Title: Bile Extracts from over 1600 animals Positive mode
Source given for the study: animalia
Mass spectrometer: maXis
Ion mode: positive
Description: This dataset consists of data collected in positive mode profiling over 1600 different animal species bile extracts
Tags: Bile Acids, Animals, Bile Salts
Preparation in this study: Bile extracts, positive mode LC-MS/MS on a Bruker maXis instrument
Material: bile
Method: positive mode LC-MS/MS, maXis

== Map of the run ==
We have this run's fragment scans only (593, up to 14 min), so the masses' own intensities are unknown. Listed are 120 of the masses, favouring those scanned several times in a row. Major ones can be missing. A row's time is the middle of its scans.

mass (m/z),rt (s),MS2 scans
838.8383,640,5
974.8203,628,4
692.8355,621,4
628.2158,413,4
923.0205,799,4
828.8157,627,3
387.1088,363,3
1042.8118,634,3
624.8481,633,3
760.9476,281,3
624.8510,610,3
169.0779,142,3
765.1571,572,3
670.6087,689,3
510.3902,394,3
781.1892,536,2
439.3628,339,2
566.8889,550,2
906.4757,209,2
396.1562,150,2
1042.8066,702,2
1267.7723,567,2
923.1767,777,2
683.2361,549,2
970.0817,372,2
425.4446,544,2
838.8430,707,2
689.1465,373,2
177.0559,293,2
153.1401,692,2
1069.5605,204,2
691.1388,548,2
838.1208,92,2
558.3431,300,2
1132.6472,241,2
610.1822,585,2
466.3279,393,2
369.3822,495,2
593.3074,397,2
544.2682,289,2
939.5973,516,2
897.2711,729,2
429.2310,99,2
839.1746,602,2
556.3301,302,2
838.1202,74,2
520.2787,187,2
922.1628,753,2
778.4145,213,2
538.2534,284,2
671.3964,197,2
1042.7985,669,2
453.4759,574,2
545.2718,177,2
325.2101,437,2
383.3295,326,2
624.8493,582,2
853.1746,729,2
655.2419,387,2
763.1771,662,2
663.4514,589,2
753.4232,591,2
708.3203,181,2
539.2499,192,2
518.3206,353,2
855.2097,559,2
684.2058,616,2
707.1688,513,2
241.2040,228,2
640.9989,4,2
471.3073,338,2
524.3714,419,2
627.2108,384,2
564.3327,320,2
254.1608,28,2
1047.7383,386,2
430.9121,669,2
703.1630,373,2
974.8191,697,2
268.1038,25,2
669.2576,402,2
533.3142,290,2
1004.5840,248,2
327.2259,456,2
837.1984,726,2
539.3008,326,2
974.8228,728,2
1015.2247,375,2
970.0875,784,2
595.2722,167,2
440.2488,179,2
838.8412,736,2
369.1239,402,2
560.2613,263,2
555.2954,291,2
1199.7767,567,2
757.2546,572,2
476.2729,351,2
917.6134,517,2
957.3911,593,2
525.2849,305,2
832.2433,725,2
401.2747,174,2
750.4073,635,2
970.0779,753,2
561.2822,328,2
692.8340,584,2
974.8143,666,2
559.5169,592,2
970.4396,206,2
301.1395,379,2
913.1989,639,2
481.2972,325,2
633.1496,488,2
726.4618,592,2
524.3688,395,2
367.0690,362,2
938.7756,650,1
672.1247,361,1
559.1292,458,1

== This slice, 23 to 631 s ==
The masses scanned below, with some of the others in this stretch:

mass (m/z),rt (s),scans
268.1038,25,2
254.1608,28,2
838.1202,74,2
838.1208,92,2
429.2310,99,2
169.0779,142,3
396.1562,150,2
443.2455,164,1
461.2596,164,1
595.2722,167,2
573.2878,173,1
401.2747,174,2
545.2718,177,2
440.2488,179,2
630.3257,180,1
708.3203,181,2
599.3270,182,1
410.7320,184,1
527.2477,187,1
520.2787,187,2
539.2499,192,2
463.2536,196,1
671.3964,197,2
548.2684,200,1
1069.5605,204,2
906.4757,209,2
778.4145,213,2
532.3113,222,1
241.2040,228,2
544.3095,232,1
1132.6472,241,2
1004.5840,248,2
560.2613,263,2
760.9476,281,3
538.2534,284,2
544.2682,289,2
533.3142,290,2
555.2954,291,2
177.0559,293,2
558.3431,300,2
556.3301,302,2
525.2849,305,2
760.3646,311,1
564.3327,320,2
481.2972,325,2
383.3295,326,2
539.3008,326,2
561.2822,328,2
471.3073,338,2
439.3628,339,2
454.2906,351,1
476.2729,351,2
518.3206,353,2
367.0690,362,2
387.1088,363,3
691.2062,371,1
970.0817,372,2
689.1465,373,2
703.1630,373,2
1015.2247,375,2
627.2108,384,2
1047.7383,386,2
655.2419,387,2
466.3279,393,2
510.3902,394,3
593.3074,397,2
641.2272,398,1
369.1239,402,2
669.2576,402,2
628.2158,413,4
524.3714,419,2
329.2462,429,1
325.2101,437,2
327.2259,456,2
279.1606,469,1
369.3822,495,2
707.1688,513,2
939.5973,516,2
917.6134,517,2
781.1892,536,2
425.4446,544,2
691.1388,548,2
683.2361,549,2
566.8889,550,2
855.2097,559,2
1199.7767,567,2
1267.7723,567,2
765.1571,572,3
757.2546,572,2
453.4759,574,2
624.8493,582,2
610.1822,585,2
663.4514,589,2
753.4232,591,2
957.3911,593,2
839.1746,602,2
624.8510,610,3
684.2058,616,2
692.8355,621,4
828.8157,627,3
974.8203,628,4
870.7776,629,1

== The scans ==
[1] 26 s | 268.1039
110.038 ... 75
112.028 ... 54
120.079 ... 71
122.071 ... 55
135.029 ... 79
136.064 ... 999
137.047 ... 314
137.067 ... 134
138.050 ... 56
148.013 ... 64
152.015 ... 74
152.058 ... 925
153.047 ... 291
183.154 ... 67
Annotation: C10H14N5O4+; most likely C10H13N5O4 as [M+H]+. No structure assigned.

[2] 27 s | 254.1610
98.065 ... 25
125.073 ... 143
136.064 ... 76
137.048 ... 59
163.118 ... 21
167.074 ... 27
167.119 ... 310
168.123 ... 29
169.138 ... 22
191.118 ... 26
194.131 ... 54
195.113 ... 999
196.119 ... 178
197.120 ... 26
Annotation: [M+H]+ of C11H19N5O2; a weak lead is Verpacamide A, NC(N)=NCCCC1NC(=O)C2CCCN2C1=O or something close to it. A better scan would help confirm this. Estimated probability 0.56.

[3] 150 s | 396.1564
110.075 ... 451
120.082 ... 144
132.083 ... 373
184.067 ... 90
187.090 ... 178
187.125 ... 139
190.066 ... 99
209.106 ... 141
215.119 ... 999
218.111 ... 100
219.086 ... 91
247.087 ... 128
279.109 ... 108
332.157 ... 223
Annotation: Unknown.

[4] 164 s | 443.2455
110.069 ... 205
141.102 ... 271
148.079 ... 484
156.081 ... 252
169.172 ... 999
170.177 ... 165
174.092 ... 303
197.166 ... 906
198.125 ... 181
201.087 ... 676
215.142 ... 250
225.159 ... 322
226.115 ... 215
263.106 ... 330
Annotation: Low-mass fragments fit 141.102 C7H13N2O+.

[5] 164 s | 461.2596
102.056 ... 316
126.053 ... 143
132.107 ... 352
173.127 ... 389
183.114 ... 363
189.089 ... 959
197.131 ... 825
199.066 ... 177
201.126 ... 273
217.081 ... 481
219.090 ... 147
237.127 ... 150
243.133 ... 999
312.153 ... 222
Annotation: Ion formula probably C20H37N4O8+. Estimated probability 0.52.

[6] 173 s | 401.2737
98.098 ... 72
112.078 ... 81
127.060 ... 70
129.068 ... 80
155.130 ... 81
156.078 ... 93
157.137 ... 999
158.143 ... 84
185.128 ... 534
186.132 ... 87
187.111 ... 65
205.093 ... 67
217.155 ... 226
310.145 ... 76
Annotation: Ion formula probably C19H37N4O5+. Much of the strong signal is not assigned to this ion.

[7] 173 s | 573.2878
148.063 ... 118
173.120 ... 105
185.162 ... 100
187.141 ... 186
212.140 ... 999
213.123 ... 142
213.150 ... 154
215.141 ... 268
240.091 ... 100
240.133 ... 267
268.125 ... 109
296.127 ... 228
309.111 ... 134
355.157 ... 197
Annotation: No confident match or formula.

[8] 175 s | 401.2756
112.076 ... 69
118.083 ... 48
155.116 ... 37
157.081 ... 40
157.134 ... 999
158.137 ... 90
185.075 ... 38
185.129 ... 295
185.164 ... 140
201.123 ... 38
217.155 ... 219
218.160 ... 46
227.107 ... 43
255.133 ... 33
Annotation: Low-mass fragments fit 157.134 C8H17N2O+, 112.076 C6H10NO+.

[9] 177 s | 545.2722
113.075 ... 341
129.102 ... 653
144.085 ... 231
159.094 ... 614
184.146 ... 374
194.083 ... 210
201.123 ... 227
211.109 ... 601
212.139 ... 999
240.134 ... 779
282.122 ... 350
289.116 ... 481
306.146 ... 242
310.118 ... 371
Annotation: Low-mass fragments fit 129.102 C6H13N2O+.

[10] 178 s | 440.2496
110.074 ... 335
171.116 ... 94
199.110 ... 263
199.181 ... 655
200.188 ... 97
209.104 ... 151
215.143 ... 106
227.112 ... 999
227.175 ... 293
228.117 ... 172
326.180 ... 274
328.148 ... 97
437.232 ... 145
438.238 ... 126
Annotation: Low-mass fragments fit 171.116 C13H15+.

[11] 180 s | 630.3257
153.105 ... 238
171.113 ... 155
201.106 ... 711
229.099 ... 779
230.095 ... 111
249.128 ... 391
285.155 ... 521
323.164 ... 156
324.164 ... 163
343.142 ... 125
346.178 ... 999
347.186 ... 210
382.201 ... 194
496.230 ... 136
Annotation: Low-mass fragments fit 171.113 C8H15N2O2+.

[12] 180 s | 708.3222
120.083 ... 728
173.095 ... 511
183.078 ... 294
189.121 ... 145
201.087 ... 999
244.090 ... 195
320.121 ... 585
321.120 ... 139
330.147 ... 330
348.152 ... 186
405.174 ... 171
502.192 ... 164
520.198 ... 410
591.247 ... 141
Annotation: Unassigned.

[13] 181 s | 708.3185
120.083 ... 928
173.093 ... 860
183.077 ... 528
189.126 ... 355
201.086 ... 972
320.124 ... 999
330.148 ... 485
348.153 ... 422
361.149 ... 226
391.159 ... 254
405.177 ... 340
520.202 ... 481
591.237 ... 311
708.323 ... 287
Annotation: Unassigned.

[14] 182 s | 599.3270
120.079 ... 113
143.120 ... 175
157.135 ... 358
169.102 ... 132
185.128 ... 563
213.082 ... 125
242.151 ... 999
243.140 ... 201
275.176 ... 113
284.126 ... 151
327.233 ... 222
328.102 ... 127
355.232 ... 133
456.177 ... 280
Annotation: Low-mass fragments fit 169.102 C13H13+.

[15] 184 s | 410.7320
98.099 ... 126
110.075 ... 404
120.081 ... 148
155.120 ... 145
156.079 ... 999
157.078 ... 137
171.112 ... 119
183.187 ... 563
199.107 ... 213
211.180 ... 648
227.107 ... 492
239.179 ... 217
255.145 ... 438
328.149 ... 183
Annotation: Low-mass fragments fit 171.112 C8H15N2O2+, 120.081 C8H10N+.

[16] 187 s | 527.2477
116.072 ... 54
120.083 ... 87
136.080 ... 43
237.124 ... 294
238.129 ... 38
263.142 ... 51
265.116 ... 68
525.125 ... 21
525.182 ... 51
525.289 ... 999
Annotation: Ion formula probably C27H35N4O7+. Much of the strong signal is not assigned to this ion.

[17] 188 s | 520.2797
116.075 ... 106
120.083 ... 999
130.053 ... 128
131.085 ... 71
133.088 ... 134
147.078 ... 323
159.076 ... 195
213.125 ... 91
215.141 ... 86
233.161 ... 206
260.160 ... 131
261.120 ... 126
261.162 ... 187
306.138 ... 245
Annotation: Low-mass fragments fit 159.076 C6H11N2O3+, 131.085 C10H11+.

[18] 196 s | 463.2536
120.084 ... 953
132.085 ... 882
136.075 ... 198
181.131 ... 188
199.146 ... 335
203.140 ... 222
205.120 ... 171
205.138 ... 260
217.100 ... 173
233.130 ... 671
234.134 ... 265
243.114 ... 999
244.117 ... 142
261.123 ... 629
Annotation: Low-mass fragments fit 136.075 C8H10NO+. Commonly read as 136.075 (tyrosine immonium), though other structures fit.

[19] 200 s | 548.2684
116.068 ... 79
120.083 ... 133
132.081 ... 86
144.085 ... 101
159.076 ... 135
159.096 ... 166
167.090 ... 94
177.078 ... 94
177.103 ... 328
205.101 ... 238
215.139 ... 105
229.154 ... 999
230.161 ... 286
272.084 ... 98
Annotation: Low-mass fragments fit 159.076 C6H11N2O3+, 132.081 C9H10N+.

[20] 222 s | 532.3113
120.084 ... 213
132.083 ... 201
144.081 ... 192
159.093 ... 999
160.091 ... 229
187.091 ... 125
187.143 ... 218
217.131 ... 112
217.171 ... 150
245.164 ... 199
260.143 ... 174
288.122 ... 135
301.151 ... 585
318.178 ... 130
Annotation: Assigned product ions: 245.164 C15H21N2O+, 187.143 C9H19N2O2+. Ion formula probably C27H42N5O6+. Estimated probability 0.77.
Possible structures for C27H41N5O6 [M+H]+ (probability):
  COC(=O)C(CCCCN)NC(=O)C(CC(C)C)NC(=O)C(Cc1c[nH]c2ccccc12)NC(C)C(=O)O: 7%
  CCC(C)C(NC(=O)C(N)C(C)O)C(=O)NC(Cc1c[nH]c2ccccc12)C(=O)NC(CC(C)C)C(=O)O (in silico): 4%
  something else: 89%

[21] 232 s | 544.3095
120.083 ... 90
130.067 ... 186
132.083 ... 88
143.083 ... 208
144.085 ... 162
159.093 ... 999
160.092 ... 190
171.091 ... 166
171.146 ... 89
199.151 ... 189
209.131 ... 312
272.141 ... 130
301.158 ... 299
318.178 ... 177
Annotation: Ion formula probably C27H46NO10+. Another ion of the same compound would help confirm this. Much of the strong signal is not assigned to this ion.

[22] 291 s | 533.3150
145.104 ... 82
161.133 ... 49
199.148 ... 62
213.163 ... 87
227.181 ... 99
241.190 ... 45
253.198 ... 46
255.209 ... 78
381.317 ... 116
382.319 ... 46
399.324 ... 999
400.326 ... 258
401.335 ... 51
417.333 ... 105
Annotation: The ion is C27H49O8S+. Much of the strong signal is not assigned to this ion.

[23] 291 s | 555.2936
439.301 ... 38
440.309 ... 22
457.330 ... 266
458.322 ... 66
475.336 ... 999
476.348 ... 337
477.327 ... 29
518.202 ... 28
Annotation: C27H48NaO8S+; most likely C27H48O8S as [M+Na]+. No structure assigned.

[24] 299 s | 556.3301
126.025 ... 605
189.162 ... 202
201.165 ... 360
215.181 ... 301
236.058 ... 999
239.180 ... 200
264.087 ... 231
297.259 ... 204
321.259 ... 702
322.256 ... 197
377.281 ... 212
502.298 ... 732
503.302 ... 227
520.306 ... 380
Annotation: Fragment formulas: 502.298 C29H44NO4S+, 236.058 C8H14NO5S+. C29H50NO7S+; most likely C29H49NO7S as [M+H]+. No structure assigned. Estimated probability 0.82. Likely class: Steroids and steroid derivatives.
Possible structures for C29H49NO7S [M+H]+ (probability):
  CC(C(=O)CCC(C)C1CCC2C3C(O)CC4CC(O)CCC4(C)C3CCC12C)C(=O)NCCS(=O)(=O)O (in silico): 23%
  something else: 77%

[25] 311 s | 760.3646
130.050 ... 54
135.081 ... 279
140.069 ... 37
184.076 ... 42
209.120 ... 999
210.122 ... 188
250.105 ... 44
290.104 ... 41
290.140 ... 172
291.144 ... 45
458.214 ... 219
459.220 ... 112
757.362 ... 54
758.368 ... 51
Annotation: Low-mass fragments fit 135.081 C9H11O+, 130.050 C5H8NO3+.

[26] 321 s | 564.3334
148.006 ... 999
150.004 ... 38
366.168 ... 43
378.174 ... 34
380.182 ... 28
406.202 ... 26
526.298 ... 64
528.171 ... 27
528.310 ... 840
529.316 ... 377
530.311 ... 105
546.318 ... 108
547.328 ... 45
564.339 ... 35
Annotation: Ion formula probably C29H51NNaO6S+. A better scan would help confirm this. Estimated probability 0.84.
Possible structures for C29H51NO6S [M+Na]+ (probability):
  3alpha,7alpha-dihydroxy-5beta-cholestan-26-oyl taurine, CC(CCCC(C)C1CCC2C3C(O)CC4CC(O)CCC4(C)C3CCC12C)C(=O)NCCS(=O)(=O)O: 9%
  CC(CCCCCC(=O)NCCS(=O)(=O)O)C1CCC2C3CCC4CC(O)CCC4(C)C3CC(O)C12C (in silico): 4%
  CCC1C(O)C2C3CCC(C(C)CCCC(=O)NCCS(=O)(=O)O)C3C(C)CC2C2(C)CCC(O)CC12: 3%
  something else: 84%

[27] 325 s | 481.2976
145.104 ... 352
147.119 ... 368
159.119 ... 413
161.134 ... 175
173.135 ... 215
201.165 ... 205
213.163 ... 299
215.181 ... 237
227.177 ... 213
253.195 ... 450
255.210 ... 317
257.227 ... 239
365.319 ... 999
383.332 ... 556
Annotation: Ion formula probably C27H45O5S+. A better scan would help confirm this.

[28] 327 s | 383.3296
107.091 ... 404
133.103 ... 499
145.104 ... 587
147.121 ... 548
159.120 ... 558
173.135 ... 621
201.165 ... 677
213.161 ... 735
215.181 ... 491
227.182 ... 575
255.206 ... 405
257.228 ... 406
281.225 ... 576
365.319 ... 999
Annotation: The ion is C27H43O+. A better scan would help confirm this. Much of the strong signal is not assigned to this ion.

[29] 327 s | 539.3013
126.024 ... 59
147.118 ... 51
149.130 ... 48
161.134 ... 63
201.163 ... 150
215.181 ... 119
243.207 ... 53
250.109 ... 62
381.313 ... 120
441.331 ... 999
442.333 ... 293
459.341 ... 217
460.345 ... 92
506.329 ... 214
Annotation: Ion formula probably C27H48NaO7S+. A better scan would help confirm this.

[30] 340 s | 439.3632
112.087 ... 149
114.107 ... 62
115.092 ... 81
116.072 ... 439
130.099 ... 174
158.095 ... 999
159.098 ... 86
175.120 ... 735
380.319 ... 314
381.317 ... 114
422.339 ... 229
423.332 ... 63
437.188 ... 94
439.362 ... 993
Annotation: The ion is C24H47N4O3+. A better scan would help confirm this.

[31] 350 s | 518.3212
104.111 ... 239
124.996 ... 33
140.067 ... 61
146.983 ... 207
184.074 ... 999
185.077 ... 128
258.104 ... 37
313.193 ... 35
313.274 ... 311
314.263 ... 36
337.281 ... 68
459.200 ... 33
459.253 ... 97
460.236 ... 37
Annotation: The ion is C24H50NNaO7P+. A better scan would help confirm this. Estimated probability 0.98.

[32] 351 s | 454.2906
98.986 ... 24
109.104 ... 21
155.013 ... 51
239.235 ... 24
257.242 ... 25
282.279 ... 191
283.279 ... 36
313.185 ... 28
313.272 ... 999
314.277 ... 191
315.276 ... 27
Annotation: [M+H]+ of LPE 16:0, C21H44NO7P (rule-based lipid annotation).

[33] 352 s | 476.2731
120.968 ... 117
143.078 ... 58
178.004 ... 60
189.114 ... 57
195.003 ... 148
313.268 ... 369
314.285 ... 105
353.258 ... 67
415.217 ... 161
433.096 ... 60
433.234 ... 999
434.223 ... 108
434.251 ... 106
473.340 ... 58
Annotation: Appears at about the same time as scan 32, and the two masses fit one molecule, C21H44NO7P, as [M+H]+ there and [M+Na]+ here. Fragments: 433.234 C19H39NaO7P+, 195.003 C3H9NaO6P+. Tentatively the lipid LPE 16:0 (C21H44NO7P, [M+Na]+). Estimated probability 0.70.

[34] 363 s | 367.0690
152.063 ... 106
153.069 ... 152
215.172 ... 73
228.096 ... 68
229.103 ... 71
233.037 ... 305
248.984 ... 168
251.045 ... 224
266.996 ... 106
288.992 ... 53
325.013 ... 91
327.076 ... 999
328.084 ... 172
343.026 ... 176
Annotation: Reads as metal adduct ion. Estimated probability 0.56.

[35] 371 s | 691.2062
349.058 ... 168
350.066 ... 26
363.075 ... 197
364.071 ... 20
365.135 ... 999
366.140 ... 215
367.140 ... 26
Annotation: Formula candidates: C30H35N4O15+ 0.09.

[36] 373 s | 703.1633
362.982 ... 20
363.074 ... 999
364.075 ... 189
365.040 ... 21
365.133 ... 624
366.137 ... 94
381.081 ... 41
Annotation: Formula candidates: C28H35N2O17S+ 0.64.

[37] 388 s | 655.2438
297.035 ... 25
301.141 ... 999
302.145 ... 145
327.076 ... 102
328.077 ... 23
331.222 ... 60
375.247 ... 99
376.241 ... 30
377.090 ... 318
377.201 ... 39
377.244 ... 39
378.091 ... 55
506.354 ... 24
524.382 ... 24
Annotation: Formula candidates: C28H39N4O14+ 0.09.

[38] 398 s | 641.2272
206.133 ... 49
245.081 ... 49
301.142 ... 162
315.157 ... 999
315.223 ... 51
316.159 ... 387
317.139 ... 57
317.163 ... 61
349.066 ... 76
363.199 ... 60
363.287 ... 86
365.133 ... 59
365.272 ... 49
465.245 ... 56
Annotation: Formula candidates: C27H37N4O14+ 0.11.

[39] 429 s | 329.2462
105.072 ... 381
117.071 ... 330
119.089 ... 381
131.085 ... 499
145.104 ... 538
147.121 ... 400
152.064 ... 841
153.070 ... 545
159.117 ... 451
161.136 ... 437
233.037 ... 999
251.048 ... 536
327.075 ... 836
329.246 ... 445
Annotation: The ion is C22H33O2+. A better scan would help confirm this. Much of the strong signal is not assigned to this ion.

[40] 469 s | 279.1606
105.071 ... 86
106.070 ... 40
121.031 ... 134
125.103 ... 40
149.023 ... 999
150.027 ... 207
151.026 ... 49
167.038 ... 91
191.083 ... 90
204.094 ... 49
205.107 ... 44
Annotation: Formula candidates: C13H27O4S+ 0.12.

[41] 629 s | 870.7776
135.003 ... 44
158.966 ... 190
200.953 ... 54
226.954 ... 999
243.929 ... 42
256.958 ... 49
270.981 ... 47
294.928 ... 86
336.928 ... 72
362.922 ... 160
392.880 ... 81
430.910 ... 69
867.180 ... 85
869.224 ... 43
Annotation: Likely salt cluster ion: C9H16O25P2Na9K2+. Estimated probability 0.59.

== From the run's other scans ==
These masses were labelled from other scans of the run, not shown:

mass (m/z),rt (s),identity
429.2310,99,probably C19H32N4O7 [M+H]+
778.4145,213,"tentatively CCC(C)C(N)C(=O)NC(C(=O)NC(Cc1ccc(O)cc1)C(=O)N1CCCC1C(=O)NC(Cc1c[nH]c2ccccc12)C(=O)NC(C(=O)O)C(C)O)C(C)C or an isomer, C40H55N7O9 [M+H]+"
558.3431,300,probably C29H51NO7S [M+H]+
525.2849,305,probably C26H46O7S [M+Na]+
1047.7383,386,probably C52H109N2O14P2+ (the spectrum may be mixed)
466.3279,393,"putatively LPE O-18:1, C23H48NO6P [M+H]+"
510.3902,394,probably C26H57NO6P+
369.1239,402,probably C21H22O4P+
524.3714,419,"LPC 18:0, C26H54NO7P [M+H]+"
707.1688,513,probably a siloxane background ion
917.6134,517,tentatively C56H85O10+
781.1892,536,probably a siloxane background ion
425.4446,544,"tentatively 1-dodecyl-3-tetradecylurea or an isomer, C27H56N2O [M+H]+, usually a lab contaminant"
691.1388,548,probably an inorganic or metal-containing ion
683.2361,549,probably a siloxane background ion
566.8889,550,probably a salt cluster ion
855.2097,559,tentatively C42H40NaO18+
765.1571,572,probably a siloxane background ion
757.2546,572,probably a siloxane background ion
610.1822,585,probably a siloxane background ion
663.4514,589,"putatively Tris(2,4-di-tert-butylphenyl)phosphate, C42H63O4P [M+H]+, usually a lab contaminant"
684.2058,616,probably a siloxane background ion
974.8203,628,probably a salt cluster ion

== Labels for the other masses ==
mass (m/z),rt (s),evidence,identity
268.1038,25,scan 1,probably C10H13N5O4 [M+H]+
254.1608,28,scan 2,"tentatively Verpacamide A or an isomer, C11H19N5O2 [M+H]+"
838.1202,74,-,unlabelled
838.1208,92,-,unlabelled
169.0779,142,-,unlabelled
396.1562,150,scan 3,unlabelled
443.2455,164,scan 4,unlabelled
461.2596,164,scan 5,tentatively C20H37N4O8+
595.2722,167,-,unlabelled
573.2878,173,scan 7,unlabelled
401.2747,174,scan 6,tentatively C19H37N4O5+ (the spectrum may be mixed)
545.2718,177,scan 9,unlabelled
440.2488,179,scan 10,unlabelled
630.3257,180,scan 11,unlabelled
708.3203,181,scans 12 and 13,unlabelled
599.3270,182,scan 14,unlabelled
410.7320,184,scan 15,unlabelled
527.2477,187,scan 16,tentatively C27H35N4O7+ (the spectrum may be mixed)
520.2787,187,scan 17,unlabelled
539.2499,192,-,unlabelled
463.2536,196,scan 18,unlabelled
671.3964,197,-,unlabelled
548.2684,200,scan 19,unlabelled
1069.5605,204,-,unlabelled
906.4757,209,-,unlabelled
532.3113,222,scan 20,tentatively C27H42N5O6+
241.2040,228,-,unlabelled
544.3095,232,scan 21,tentatively C27H46NO10+ (the spectrum may be mixed)
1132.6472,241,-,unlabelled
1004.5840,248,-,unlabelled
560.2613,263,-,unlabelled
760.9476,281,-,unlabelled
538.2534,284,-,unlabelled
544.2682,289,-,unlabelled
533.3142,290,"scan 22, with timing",probably [M+H]+ of the molecule that gives 555.2954 (C27H48O8S)
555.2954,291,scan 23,probably C27H48O8S [M+Na]+
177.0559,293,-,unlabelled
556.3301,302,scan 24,probably C29H49NO7S [M+H]+
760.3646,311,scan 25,unlabelled
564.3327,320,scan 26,tentatively C29H51NNaO6S+
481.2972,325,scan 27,tentatively C27H45O5S+
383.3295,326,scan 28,probably C27H43O+ (the spectrum may be mixed)
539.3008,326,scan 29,tentatively C27H48NaO7S+
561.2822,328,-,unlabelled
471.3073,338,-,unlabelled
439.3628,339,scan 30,probably C24H47N4O3+
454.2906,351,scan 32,"LPE 16:0, C21H44NO7P [M+H]+"
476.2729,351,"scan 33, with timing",probably [M+Na]+ of the molecule that gives 454.2906 (LPE 16:0)
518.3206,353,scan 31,probably C24H50NNaO7P+
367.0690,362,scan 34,probably a metal adduct ion
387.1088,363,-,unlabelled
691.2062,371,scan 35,unlabelled
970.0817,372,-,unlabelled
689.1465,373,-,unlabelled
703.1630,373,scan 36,unlabelled
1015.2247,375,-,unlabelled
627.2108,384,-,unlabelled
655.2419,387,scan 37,unlabelled
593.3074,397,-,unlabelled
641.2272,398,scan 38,unlabelled
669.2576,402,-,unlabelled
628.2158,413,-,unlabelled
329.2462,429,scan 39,probably C22H33O2+ (the spectrum may be mixed)
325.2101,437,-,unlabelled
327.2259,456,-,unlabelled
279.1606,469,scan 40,unlabelled
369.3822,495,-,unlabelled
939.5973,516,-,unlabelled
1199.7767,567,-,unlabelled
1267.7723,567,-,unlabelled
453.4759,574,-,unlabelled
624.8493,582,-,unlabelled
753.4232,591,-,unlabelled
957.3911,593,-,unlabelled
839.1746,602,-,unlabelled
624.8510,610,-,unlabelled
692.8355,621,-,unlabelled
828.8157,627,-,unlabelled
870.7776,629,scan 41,probably a salt cluster ion

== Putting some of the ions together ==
- At 291 s, 2 masses probably come from one molecule, C27H48O8S: 555.2954 [M+Na]+ and 533.3142 [M+H]+.
- At 351 s, 2 masses probably come from one molecule, LPE 16:0 (C21H44NO7P): 454.2906 [M+H]+ and 476.2729 [M+Na]+.